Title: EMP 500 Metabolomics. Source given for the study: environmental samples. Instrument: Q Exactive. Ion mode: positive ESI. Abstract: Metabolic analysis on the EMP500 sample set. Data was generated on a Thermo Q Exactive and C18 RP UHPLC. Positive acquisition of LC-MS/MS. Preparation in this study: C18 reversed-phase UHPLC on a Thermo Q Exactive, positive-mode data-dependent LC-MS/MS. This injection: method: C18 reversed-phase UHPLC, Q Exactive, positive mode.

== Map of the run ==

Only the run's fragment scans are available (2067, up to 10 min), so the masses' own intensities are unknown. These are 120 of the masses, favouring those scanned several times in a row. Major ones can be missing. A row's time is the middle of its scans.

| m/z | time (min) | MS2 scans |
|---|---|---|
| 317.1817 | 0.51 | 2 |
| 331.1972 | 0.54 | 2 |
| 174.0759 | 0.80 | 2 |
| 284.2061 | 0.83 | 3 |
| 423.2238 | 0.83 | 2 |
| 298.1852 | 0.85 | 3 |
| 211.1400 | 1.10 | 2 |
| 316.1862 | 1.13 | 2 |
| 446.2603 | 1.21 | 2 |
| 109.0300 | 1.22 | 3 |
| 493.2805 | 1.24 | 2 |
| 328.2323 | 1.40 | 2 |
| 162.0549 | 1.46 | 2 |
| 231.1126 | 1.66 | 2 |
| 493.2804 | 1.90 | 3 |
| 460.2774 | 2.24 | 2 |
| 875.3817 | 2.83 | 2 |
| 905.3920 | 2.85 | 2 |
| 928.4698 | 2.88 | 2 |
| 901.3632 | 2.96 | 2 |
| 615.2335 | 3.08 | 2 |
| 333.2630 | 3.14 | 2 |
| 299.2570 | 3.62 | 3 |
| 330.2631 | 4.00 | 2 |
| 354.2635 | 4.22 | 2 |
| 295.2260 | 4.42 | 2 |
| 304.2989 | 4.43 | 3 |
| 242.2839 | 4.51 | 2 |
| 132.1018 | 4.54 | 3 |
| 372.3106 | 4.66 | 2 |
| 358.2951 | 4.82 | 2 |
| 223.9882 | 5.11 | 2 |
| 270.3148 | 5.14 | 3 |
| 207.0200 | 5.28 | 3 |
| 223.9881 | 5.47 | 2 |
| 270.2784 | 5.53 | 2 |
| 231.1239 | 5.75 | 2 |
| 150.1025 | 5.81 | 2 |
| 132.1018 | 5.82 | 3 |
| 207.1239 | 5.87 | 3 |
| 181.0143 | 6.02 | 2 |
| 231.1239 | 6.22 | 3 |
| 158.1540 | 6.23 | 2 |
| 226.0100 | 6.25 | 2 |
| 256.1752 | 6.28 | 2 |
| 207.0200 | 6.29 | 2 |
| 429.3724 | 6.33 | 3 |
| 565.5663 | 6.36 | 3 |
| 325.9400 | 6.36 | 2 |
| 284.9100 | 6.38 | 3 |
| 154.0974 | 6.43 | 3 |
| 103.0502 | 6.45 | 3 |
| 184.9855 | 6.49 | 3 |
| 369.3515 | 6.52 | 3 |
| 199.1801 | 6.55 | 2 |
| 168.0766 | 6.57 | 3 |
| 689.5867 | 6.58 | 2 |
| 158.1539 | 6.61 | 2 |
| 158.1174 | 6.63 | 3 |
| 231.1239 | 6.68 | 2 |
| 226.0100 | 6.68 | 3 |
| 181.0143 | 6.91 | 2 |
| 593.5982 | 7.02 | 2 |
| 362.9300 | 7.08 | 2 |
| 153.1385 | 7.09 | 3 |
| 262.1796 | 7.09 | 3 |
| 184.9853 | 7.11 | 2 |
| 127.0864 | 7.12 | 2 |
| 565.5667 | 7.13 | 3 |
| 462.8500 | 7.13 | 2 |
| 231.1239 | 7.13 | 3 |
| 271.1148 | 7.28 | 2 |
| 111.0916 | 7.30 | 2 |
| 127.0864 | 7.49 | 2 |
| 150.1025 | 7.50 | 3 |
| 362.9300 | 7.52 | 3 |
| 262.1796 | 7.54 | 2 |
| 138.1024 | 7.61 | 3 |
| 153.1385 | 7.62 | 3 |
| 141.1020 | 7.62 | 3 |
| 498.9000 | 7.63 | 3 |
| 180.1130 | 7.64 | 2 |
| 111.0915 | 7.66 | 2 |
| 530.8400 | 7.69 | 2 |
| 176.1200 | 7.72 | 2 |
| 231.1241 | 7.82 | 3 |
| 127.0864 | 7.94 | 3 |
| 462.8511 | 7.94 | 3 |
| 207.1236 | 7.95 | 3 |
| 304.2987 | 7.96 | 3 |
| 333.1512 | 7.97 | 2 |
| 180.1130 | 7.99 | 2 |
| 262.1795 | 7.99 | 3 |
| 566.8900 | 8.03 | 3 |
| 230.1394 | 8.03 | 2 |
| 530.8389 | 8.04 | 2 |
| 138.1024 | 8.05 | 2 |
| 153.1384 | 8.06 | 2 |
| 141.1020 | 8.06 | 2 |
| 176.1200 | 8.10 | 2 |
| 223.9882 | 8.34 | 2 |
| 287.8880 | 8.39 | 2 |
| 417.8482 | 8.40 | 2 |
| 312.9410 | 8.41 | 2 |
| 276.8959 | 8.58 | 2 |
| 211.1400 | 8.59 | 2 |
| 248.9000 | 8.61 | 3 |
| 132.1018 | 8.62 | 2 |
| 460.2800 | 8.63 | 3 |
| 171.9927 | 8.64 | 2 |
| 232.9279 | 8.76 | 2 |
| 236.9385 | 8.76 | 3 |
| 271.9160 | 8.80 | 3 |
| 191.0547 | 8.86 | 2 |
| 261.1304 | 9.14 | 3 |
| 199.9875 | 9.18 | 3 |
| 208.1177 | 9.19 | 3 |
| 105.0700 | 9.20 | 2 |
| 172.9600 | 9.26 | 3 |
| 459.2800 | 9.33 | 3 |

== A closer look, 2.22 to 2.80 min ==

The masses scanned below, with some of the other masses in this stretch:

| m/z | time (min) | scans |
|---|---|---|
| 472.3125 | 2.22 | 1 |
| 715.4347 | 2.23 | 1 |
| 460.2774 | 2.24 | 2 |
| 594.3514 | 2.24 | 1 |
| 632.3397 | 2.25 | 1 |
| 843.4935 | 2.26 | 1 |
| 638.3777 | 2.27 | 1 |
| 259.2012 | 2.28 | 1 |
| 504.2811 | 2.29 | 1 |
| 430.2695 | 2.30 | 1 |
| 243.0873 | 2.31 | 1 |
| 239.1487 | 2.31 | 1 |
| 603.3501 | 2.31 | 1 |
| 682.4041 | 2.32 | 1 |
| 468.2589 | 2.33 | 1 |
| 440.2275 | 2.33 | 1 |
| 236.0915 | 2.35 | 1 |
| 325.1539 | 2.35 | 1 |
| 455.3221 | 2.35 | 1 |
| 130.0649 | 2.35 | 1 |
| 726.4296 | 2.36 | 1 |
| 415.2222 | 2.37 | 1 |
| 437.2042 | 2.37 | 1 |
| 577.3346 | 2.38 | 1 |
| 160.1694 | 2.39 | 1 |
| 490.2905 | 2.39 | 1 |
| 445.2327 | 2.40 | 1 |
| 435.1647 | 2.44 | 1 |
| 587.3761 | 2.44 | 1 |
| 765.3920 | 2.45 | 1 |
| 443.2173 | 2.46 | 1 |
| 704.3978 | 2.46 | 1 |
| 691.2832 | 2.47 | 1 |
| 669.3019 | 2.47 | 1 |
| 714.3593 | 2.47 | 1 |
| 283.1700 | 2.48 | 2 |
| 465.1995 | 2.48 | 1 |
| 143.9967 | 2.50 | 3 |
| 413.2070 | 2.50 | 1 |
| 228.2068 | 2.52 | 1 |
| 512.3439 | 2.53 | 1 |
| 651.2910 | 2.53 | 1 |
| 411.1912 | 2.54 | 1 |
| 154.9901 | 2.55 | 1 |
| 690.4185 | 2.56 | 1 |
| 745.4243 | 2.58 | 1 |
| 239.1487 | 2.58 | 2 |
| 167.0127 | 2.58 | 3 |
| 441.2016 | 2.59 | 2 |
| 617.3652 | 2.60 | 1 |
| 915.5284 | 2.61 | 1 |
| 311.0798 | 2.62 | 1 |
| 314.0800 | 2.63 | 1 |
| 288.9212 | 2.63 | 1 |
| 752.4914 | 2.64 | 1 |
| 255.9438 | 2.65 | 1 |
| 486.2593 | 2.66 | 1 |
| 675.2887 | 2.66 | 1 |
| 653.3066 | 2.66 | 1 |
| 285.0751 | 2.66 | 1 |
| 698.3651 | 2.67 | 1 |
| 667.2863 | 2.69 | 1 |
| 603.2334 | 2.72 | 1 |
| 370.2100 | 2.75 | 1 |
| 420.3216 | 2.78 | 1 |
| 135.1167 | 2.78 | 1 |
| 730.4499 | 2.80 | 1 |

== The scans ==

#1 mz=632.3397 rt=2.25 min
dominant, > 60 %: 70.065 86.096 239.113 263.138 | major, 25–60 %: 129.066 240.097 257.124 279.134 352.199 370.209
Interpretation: C30H46N7O8+; most likely C30H45N7O8 as [M+H]+. No structure assigned. (p = 0.80).
Peak formulas, by exact mass: 70.065: C4H8N+; 86.096: C5H12N+; 129.066: C5H9N2O2+; 263.138: C14H19N2O3+; 279.134: C14H19N2O4+; 352.199: C16H26N5O4+; 370.209: C16H28N5O5+

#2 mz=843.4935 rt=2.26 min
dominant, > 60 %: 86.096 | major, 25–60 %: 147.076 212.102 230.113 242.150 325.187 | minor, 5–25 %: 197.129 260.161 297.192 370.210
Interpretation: By mass alone: 147.076 C5H11N2O3+, 86.096 C5H12N+. No confident formula. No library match.

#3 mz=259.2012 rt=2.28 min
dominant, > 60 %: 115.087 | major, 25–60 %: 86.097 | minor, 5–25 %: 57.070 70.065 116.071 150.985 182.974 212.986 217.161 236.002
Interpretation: C13H27N2O3+; most likely C13H26N2O3 as [M+H]+. No structure assigned. (p = 0.93). Class: Carboxylic acids and derivatives.
Peak formulas, by exact mass: 57.070: C4H9+; 70.065: C4H8N+; 86.097: C5H12N+; 115.087: C5H11N2O+; 116.071: C5H10NO2+
Ranked candidates for C13H26N2O3 [M+H]+: 5-amino-2-(octanoylamino)pentanoic acid, CCCCCCCC(=O)NC(CCCN)C(=O)O 10%; 2-amino-5-(octanoylamino)pentanoic acid, CCCCCCCC(=O)NCCCC(N)C(=O)O (in silico) 8%; something else 82%

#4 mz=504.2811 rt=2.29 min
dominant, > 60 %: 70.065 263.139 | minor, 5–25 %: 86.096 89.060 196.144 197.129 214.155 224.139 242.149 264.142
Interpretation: C25H38N5O6+; most likely C25H37N5O6 as [M+H]+. No structure assigned. (p = 0.87).
Peak formulas, by exact mass: 70.065: C4H8N+; 86.096: C5H12N+; 196.144: C10H18N3O+; 197.129: C10H17N2O2+; 214.155: C10H20N3O2+; 224.139: C11H18N3O2+; 242.149: C11H20N3O3+; 263.139: C14H19N2O3+
Ranked candidates for C25H37N5O6 [M+H]+: CCC(C)C(NC(=O)C(N)CCC(N)=O)C(=O)N1CCCC1C(=O)NC(Cc1ccccc1)C(=O)O (in silico) 15%; CC(C)CC(NC(=O)C(N)CCC(N)=O)C(=O)N1CCCC1C(=O)NC(Cc1ccccc1)C(=O)O (in silico) 3%; something else 82%

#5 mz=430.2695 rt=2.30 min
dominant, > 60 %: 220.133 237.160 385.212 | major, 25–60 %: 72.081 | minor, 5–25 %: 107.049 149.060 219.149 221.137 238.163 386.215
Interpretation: Best ion formula, uncertain: C24H36N3O4+. This scan alone may not settle the call. (p = 0.73).
Peak formulas, by exact mass: 72.081: C4H10N+; 107.049: C7H7O+; 149.060: C9H9O2+; 219.149: C13H19N2O+; 220.133: C13H18NO2+; 237.160: C13H21N2O2+; 385.212: C22H29N2O4+

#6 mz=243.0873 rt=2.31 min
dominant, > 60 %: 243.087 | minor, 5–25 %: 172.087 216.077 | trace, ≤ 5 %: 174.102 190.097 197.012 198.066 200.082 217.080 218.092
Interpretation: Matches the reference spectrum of lumichrome. Formula C12H10N4O2, ion [M+H]+, structure Cc1cc2nc3[nH]c(=O)[nH]c(=O)c3nc2cc1C.
Peak formulas, by exact mass: 172.087: C10H10N3+; 198.066: C11H8N3O+; 200.082: C11H10N3O+; 216.077: C11H10N3O2+; 243.087: C12H11N4O2+ precursor

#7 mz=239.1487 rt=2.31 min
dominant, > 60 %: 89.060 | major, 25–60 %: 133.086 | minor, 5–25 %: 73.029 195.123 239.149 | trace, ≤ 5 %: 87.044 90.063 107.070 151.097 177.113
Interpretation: Likely pentaethylene glycol, OCCOCCOCCOCCOCCO (C10H22O6, [M+H]+). (p = 0.88). Class: Organooxygen compounds.
Peak formulas, by exact mass: 73.029: C3H5O2+; 89.060: C4H9O2+; 133.086: C6H13O3+; 177.113: C8H17O4+; 195.123: C8H19O5+; 239.149: C10H23O6+ precursor
Ranked candidates for C10H22O6 [M+H]+: pentaethylene glycol, OCCOCCOCCOCCOCCO 88%; something else 12%

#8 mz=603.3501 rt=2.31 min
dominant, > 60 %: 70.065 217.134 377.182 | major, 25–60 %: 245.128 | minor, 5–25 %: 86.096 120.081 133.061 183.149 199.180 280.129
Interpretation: C30H47N6O7+; most likely C30H46N6O7 as [M+H]+. No structure assigned. (p = 0.90).
Peak formulas, by exact mass: 70.065: C4H8N+; 86.096: C5H12N+; 120.081: C8H10N+; 133.061: C4H9N2O3+; 183.149: C10H19N2O+; 199.180: C11H23N2O+; 217.134: C13H17N2O+; 245.128: C14H17N2O2+; 280.129: C13H18N3O4+; 377.182: C18H25N4O5+

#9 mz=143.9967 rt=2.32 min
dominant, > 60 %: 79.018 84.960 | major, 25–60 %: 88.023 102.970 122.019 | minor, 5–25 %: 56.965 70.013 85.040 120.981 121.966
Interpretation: By mass alone: 79.018 C5H3O+. No confident formula. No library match.

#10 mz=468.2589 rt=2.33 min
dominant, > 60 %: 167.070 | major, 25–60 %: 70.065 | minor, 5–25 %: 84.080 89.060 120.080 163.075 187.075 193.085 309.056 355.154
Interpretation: Best ion formula, uncertain: C24H38NO8+. (p = 0.55).
Peak formulas, by exact mass: 89.060: C4H9O2+; 163.075: C10H11O2+; 167.070: C9H11O3+; 187.075: C12H11O2+; 193.085: C11H13O3+; 355.154: C21H23O5+

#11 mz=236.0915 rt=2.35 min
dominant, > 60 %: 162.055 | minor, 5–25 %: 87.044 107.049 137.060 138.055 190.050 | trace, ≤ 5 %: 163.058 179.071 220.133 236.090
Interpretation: C12H14NO4+; most likely C12H13NO4 as [M+H]+. No structure assigned. (p = 0.89).
Peak formulas, by exact mass: 87.044: C4H7O2+; 107.049: C7H7O+; 137.060: C8H9O2+; 138.055: C7H8NO2+; 162.055: C9H8NO2+; 190.050: C10H8NO3+; 236.090: C12H14NO4+ precursor
Ranked candidates for C12H13NO4 [M+H]+: CCOC(=O)CC1C(=O)Nc2ccc(O)cc21 (in silico) 11%; something else 89%

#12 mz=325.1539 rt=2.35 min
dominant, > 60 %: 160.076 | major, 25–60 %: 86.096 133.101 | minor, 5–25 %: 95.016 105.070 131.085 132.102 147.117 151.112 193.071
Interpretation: [M+H]+ of C19H20N2O3; best candidate, uncertain: O=C(CCc1ccc(O)cc1)NCCc1c[nH]c2ccc(O)cc12. (p = 0.67).
Peak formulas, by exact mass: 86.096: C5H12N+; 105.070: C8H9+; 131.085: C10H11+; 132.102: C6H14NO2+; 133.101: C10H13+; 147.117: C11H15+; 151.112: C10H15O+; 160.076: C10H10NO+
Ranked candidates for C19H20N2O3 [M+H]+: O=C(CCc1ccc(O)cc1)NCCc1c[nH]c2ccc(O)cc12 67%; something else 33%

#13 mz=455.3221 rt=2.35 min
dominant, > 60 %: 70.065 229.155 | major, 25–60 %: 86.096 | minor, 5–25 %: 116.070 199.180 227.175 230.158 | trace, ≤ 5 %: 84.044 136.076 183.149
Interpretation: Ion formula C23H43N4O5+; adduct and structure open. (p = 1.00).
Peak formulas, by exact mass: 70.065: C4H8N+; 86.096: C5H12N+; 116.070: C5H10NO2+; 199.180: C11H23N2O+; 227.175: C12H23N2O2+; 229.155: C11H21N2O3+

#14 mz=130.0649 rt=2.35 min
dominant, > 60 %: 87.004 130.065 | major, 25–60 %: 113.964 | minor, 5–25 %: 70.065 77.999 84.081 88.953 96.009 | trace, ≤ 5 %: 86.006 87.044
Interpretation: Best ion formula, uncertain: C9H8N+. This scan alone may not settle the call. Some main peaks are unassigned, so the spectrum may be mixed.

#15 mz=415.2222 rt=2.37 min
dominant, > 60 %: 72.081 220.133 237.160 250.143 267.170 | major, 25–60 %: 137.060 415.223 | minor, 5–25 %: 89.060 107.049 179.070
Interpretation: C23H31N2O5+; most likely C23H30N2O5 as [M+H]+. No structure assigned. (p = 1.00).
Peak formulas, by exact mass: 72.081: C4H10N+; 107.049: C7H7O+; 137.060: C8H9O2+; 179.070: C10H11O3+; 220.133: C13H18NO2+; 237.160: C13H21N2O2+; 250.143: C14H20NO3+; 267.170: C14H23N2O3+; 415.223: C23H31N2O5+ precursor
Ranked candidates for C23H30N2O5 [M+H]+: COc1cc(CCC(=O)NCCCCNC(=O)CCc2ccc(O)cc2)ccc1O (in silico) 21%; something else 79%

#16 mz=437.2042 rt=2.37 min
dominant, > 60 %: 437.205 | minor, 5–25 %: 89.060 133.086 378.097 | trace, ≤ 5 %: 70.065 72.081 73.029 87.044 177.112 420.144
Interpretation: Appears at about the same time as scan 15, and together they fit one molecule, C23H30N2O5, as [M+H]+ there and [M+Na]+ here. So this ion is probably C23H30N2NaO5+.
Peak formulas, by exact mass: 70.065: C4H8N+; 72.081: C4H10N+; 73.029: C3H5O2+; 87.044: C4H7O2+; 437.205: C23H30N2NaO5+ precursor

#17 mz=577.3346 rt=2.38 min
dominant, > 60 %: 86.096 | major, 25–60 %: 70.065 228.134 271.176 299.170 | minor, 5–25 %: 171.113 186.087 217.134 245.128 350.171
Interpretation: C28H45N6O7+; most likely C28H44N6O7 as [M+H]+. No structure assigned. (p = 0.96).
Peak formulas, by exact mass: 70.065: C4H8N+; 86.096: C5H12N+; 171.113: C8H15N2O2+; 186.087: C7H12N3O3+; 217.134: C13H17N2O+; 228.134: C10H18N3O3+; 245.128: C14H17N2O2+; 271.176: C12H23N4O3+; 299.170: C13H23N4O4+; 350.171: C17H24N3O5+

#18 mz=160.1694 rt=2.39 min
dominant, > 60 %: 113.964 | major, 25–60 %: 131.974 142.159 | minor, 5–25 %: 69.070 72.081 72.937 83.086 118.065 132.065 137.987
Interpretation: C9H22NO+; most likely C9H21NO as [M+H]+. No structure assigned. Some main peaks are unassigned, so the spectrum may be mixed.

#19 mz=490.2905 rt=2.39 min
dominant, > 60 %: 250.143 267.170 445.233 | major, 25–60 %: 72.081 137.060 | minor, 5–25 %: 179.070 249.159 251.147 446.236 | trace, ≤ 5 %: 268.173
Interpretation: Best ion formula, uncertain: C26H40N3O6+. (p = 0.55).
Peak formulas, by exact mass: 72.081: C4H10N+; 137.060: C8H9O2+; 179.070: C10H11O3+; 249.159: C14H21N2O2+; 250.143: C14H20NO3+; 267.170: C14H23N2O3+; 445.233: C24H33N2O6+

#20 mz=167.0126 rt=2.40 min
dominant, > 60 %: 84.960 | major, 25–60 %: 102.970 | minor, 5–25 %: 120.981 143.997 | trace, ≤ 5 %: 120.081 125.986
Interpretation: Likely inorganic or metal-containing ion. (p = 0.80)

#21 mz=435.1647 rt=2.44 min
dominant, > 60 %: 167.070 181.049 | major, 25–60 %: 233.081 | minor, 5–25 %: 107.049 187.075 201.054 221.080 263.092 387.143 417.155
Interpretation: C22H27O9+; most likely C22H26O9 as [M+H]+. No structure assigned. (p = 0.99).
Peak formulas, by exact mass: 107.049: C7H7O+; 167.070: C9H11O3+; 181.049: C9H9O4+; 187.075: C12H11O2+; 201.054: C12H9O3+; 221.080: C12H13O4+; 233.081: C13H13O4+; 263.092: C14H15O5+; 387.143: C21H23O7+; 417.155: C22H25O8+
Ranked candidates for C22H26O9 [M+H]+: Ciwujiatone, COc1cc(C(=O)C2COC(c3cc(OC)c(O)c(OC)c3)C2CO)cc(OC)c1O 45%; COc1cc(C2OCC3C2COC3(O)c2cc(OC)c(O)c(OC)c2)cc(OC)c1O (in silico) 3%; something else 52%

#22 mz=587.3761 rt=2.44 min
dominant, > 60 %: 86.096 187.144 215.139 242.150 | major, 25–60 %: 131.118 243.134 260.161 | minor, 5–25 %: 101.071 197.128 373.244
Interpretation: Best ion formula, uncertain: C27H51N6O8+. (p = 0.78).
Peak formulas, by exact mass: 86.096: C5H12N+; 101.071: C4H9N2O+; 131.118: C6H15N2O+; 187.144: C9H19N2O2+; 197.128: C10H17N2O2+; 215.139: C10H19N2O3+; 242.150: C11H20N3O3+; 243.134: C11H19N2O4+; 260.161: C11H22N3O4+; 373.244: C17H33N4O5+

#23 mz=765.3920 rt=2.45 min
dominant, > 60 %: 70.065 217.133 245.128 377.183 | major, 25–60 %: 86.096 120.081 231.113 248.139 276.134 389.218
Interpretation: C38H53N8O9+; most likely C38H52N8O9 as [M+H]+. No structure assigned. (p = 0.83).
Peak formulas, by exact mass: 70.065: C4H8N+; 86.096: C5H12N+; 120.081: C8H10N+; 217.133: C13H17N2O+; 231.113: C13H15N2O2+; 245.128: C14H17N2O2+; 248.139: C13H18N3O2+; 276.134: C14H18N3O3+

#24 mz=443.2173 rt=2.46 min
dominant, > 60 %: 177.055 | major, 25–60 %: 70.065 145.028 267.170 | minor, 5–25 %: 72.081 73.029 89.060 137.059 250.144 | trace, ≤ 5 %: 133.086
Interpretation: Ion formula C24H31N2O6+; adduct and structure open. (p = 0.95).
Peak formulas, by exact mass: 70.065: C4H8N+; 72.081: C4H10N+; 73.029: C3H5O2+; 137.059: C8H9O2+; 145.028: C9H5O2+; 177.055: C10H9O3+; 250.144: C14H20NO3+; 267.170: C14H23N2O3+

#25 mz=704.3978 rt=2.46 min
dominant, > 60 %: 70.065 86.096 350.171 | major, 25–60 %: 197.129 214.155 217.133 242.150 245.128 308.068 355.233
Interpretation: By mass alone: 86.096 C5H12N+, 70.065 C4H8N+. No confident formula. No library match.

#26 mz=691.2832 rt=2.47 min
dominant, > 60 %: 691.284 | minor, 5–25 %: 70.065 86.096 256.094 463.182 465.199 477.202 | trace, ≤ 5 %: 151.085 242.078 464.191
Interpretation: Best ion formula, uncertain: C35H44N2NaO11+. This ion alone may not settle the call. (p = 0.76).
Peak formulas, by exact mass: 70.065: C4H8N+; 86.096: C5H12N+; 151.085: C6H12N2NaO+; 242.078: C12H13NNaO3+; 256.094: C13H15NNaO3+; 463.182: C24H28N2NaO6+; 465.199: C24H30N2NaO6+; 691.284: C35H44N2NaO11+ precursor

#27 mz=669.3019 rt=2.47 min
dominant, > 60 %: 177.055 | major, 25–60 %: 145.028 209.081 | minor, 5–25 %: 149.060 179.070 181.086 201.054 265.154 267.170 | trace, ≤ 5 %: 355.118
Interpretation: Best ion formula, uncertain: C35H45N2O11+. (p = 0.78).
Peak formulas, by exact mass: 145.028: C9H5O2+; 149.060: C9H9O2+; 177.055: C10H9O3+; 179.070: C10H11O3+; 181.086: C10H13O3+; 201.054: C12H9O3+; 209.081: C11H13O4+; 265.154: C14H21N2O3+; 267.170: C14H23N2O3+; 355.118: C20H19O6+

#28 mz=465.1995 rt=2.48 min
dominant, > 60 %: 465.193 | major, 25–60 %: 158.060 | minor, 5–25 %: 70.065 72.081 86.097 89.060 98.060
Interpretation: By mass alone: 98.060 C5H8NO+, 89.060 C4H9O2+, 86.097 C5H12N+, 72.081 C4H10N+, 70.065 C4H8N+. Candidate ion formulas, none certain: C26H29N2O6+ 0.11. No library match.

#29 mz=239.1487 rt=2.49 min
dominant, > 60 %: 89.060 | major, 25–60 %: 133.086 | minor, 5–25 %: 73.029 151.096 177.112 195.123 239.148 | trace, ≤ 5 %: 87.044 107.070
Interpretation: Likely pentaethylene glycol, OCCOCCOCCOCCOCCO (C10H22O6, [M+H]+). (p = 0.88).
Peak formulas, by exact mass: 73.029: C3H5O2+; 87.044: C4H7O2+; 89.060: C4H9O2+; 133.086: C6H13O3+; 151.096: C6H15O4+; 177.112: C8H17O4+; 195.123: C8H19O5+; 239.148: C10H23O6+ precursor
Ranked candidates for C10H22O6 [M+H]+: pentaethylene glycol, OCCOCCOCCOCCOCCO 88%; something else 12%

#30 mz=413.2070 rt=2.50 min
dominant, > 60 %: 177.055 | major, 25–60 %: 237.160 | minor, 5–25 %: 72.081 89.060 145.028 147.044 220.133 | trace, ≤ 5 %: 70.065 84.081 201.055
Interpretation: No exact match. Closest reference: Diferuloyl putrescine, COc1cc(C=CC(=O)NCCCCNC(=O)C=Cc2ccc(O)c(OC)c2)ccc1O ([M+H]+ 441.2020), shifted by -27.9949 (-CO). (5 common, 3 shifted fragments) Likely C23H28N2O5, observed as [M+H]+. The formula is firmer than the structure.
Peak formulas, by exact mass: 145.028: C9H5O2+; 177.055: C10H9O3+; 220.133: C13H18NO2+; 237.160: C13H21N2O2+

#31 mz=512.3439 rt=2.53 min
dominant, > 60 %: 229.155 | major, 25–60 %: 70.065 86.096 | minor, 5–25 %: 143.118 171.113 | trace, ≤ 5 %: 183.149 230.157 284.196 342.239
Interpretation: C25H46N5O6+; most likely C25H45N5O6 as [M+H]+. No structure assigned. (p = 0.99).
Peak formulas, by exact mass: 70.065: C4H8N+; 86.096: C5H12N+; 143.118: C7H15N2O+; 171.113: C8H15N2O2+; 229.155: C11H21N2O3+; 342.239: C17H32N3O4+

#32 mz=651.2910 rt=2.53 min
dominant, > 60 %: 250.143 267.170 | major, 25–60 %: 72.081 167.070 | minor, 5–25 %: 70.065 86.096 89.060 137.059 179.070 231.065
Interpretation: Best ion formula, uncertain: C35H43N2O10+. (p = 0.69).
Peak formulas, by exact mass: 70.065: C4H8N+; 72.081: C4H10N+; 86.096: C5H12N+; 137.059: C8H9O2+; 167.070: C9H11O3+; 179.070: C10H11O3+; 231.065: C13H11O4+; 250.143: C14H20NO3+; 267.170: C14H23N2O3+

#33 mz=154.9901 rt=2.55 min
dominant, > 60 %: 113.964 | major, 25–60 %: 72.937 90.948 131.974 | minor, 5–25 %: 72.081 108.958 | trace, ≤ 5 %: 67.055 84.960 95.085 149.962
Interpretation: Likely inorganic or metal-containing ion. (p = 0.80)

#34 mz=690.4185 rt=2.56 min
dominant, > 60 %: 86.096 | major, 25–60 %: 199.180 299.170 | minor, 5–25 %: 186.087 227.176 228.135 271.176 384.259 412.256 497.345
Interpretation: By mass alone: 86.096 C5H12N+. No confident formula. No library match.

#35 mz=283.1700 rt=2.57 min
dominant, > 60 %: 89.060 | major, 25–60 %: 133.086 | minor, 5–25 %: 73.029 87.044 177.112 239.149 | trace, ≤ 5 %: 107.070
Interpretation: By mass alone: 89.060 C4H9O2+, 87.044 C4H7O2+, 73.029 C3H5O2+. No confident formula. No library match.

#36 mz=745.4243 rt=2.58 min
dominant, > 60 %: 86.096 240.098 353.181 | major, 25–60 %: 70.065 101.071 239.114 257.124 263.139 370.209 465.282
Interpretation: C36H57N8O9+; most likely C36H56N8O9 as [M+H]+. No structure assigned. (p = 0.98). Class: Polypeptides.
Peak formulas, by exact mass: 70.065: C4H8N+; 86.096: C5H12N+; 101.071: C4H9N2O+; 240.098: C10H14N3O4+; 263.139: C14H19N2O3+; 370.209: C16H28N5O5+

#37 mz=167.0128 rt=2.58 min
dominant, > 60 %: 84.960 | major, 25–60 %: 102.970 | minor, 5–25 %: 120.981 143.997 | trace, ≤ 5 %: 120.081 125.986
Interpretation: Likely inorganic or metal-containing ion. (p = 0.80)

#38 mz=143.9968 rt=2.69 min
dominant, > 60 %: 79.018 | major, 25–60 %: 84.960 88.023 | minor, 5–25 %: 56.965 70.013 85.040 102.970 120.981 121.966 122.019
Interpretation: By mass alone: 79.018 C5H3O+. No confident formula. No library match.

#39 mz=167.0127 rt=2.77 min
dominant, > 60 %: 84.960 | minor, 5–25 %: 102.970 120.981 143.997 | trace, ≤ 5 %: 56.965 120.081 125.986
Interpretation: Likely inorganic or metal-containing ion. (p = 0.80)

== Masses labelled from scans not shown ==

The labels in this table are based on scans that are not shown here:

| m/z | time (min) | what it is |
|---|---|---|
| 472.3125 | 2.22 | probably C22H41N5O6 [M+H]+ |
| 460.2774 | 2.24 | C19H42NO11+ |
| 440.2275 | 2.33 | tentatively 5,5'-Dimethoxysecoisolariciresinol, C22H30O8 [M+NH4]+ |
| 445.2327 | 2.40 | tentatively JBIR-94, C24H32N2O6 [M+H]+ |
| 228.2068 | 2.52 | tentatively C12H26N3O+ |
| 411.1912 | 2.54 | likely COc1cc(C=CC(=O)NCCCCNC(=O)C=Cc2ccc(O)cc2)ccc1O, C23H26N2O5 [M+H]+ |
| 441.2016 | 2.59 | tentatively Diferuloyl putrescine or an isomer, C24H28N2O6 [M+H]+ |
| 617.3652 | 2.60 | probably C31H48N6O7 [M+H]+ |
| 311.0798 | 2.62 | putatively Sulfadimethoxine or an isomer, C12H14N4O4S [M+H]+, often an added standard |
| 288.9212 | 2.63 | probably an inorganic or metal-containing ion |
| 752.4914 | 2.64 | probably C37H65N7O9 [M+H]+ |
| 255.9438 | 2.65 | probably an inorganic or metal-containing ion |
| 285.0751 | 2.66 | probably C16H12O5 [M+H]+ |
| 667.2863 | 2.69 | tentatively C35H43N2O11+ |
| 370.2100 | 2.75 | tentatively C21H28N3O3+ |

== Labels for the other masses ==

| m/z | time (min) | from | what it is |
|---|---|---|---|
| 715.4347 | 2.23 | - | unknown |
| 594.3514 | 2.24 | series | probably an ethoxylated polymer, in a series with steps of C2H4O |
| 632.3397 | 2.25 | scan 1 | probably C30H45N7O8 [M+H]+ |
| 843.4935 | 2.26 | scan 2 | unknown |
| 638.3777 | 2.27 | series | probably an ethoxylated polymer, in a series with steps of C2H4O |
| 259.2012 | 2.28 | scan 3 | probably C13H26N2O3 [M+H]+ |
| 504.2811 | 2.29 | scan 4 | probably C25H37N5O6 [M+H]+ |
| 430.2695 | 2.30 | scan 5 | tentatively C24H36N3O4+ |
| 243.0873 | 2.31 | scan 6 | putatively lumichrome, C12H10N4O2 [M+H]+ |
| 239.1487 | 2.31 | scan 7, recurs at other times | likely pentaethylene glycol, C10H22O6 [M+H]+, usually a lab contaminant (perhaps background, or a peak's tail) |
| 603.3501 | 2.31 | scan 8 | probably C30H46N6O7 [M+H]+ |
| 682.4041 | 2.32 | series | probably an ethoxylated polymer, in a series with steps of C2H4O |
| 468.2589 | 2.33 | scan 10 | tentatively C24H38NO8+ |
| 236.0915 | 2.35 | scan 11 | probably C12H13NO4 [M+H]+ |
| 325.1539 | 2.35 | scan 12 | tentatively O=C(CCc1ccc(O)cc1)NCCc1c[nH]c2ccc(O)cc12, C19H20N2O3 [M+H]+ |
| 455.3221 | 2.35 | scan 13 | C23H43N4O5+ |
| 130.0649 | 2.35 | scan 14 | tentatively C9H8N+ (the spectrum may be mixed) |
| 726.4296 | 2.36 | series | probably an ethoxylated polymer, in a series with steps of C2H4O |
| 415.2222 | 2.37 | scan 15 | probably C23H30N2O5 [M+H]+ |
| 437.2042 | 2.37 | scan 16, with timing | probably [M+Na]+ of the molecule that gives 415.2222 (C23H30N2O5) |
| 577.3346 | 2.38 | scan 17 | probably C28H44N6O7 [M+H]+ |
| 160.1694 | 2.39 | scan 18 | probably C9H21NO [M+H]+ (the spectrum may be mixed) |
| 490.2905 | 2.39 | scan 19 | tentatively C26H40N3O6+ |
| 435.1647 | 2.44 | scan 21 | probably C22H26O9 [M+H]+ |
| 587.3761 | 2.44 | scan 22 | tentatively C27H51N6O8+ |
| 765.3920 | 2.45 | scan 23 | probably C38H52N8O9 [M+H]+ |
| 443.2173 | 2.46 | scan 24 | C24H31N2O6+ |
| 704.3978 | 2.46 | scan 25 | unknown |
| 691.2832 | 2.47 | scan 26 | tentatively C35H44N2NaO11+ |
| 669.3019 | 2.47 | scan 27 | tentatively C35H45N2O11+ |
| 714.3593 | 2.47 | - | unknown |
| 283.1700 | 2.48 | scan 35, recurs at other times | unknown (perhaps background, or a peak's tail) |
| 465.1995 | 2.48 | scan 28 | unknown |
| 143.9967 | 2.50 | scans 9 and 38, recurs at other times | unknown (perhaps background, or a peak's tail) |
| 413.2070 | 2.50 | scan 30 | probably C23H28N2O5 [M+H]+ |
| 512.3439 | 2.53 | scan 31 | probably C25H45N5O6 [M+H]+ |
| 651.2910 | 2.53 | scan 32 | tentatively C35H43N2O10+ |
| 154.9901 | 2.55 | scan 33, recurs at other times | probably an inorganic or metal-containing ion (perhaps background, or a peak's tail) |
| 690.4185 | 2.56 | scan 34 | unknown |
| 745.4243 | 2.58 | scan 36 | probably C36H56N8O9 [M+H]+ |
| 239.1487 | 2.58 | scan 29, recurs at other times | likely pentaethylene glycol, C10H22O6 [M+H]+, usually a lab contaminant (perhaps background, or a peak's tail) |
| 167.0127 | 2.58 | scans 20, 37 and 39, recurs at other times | probably an inorganic or metal-containing ion (perhaps background, or a peak's tail) |
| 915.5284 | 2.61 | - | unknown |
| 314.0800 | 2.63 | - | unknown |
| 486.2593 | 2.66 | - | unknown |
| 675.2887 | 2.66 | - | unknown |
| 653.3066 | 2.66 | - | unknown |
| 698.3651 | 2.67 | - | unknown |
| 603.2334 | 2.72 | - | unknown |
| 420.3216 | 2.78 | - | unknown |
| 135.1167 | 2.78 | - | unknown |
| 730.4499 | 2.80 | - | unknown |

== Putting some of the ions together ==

- At 2.37 min, 2 masses probably come from one molecule, C23H30N2O5: 415.2222 [M+H]+ and 437.2042 [M+Na]+.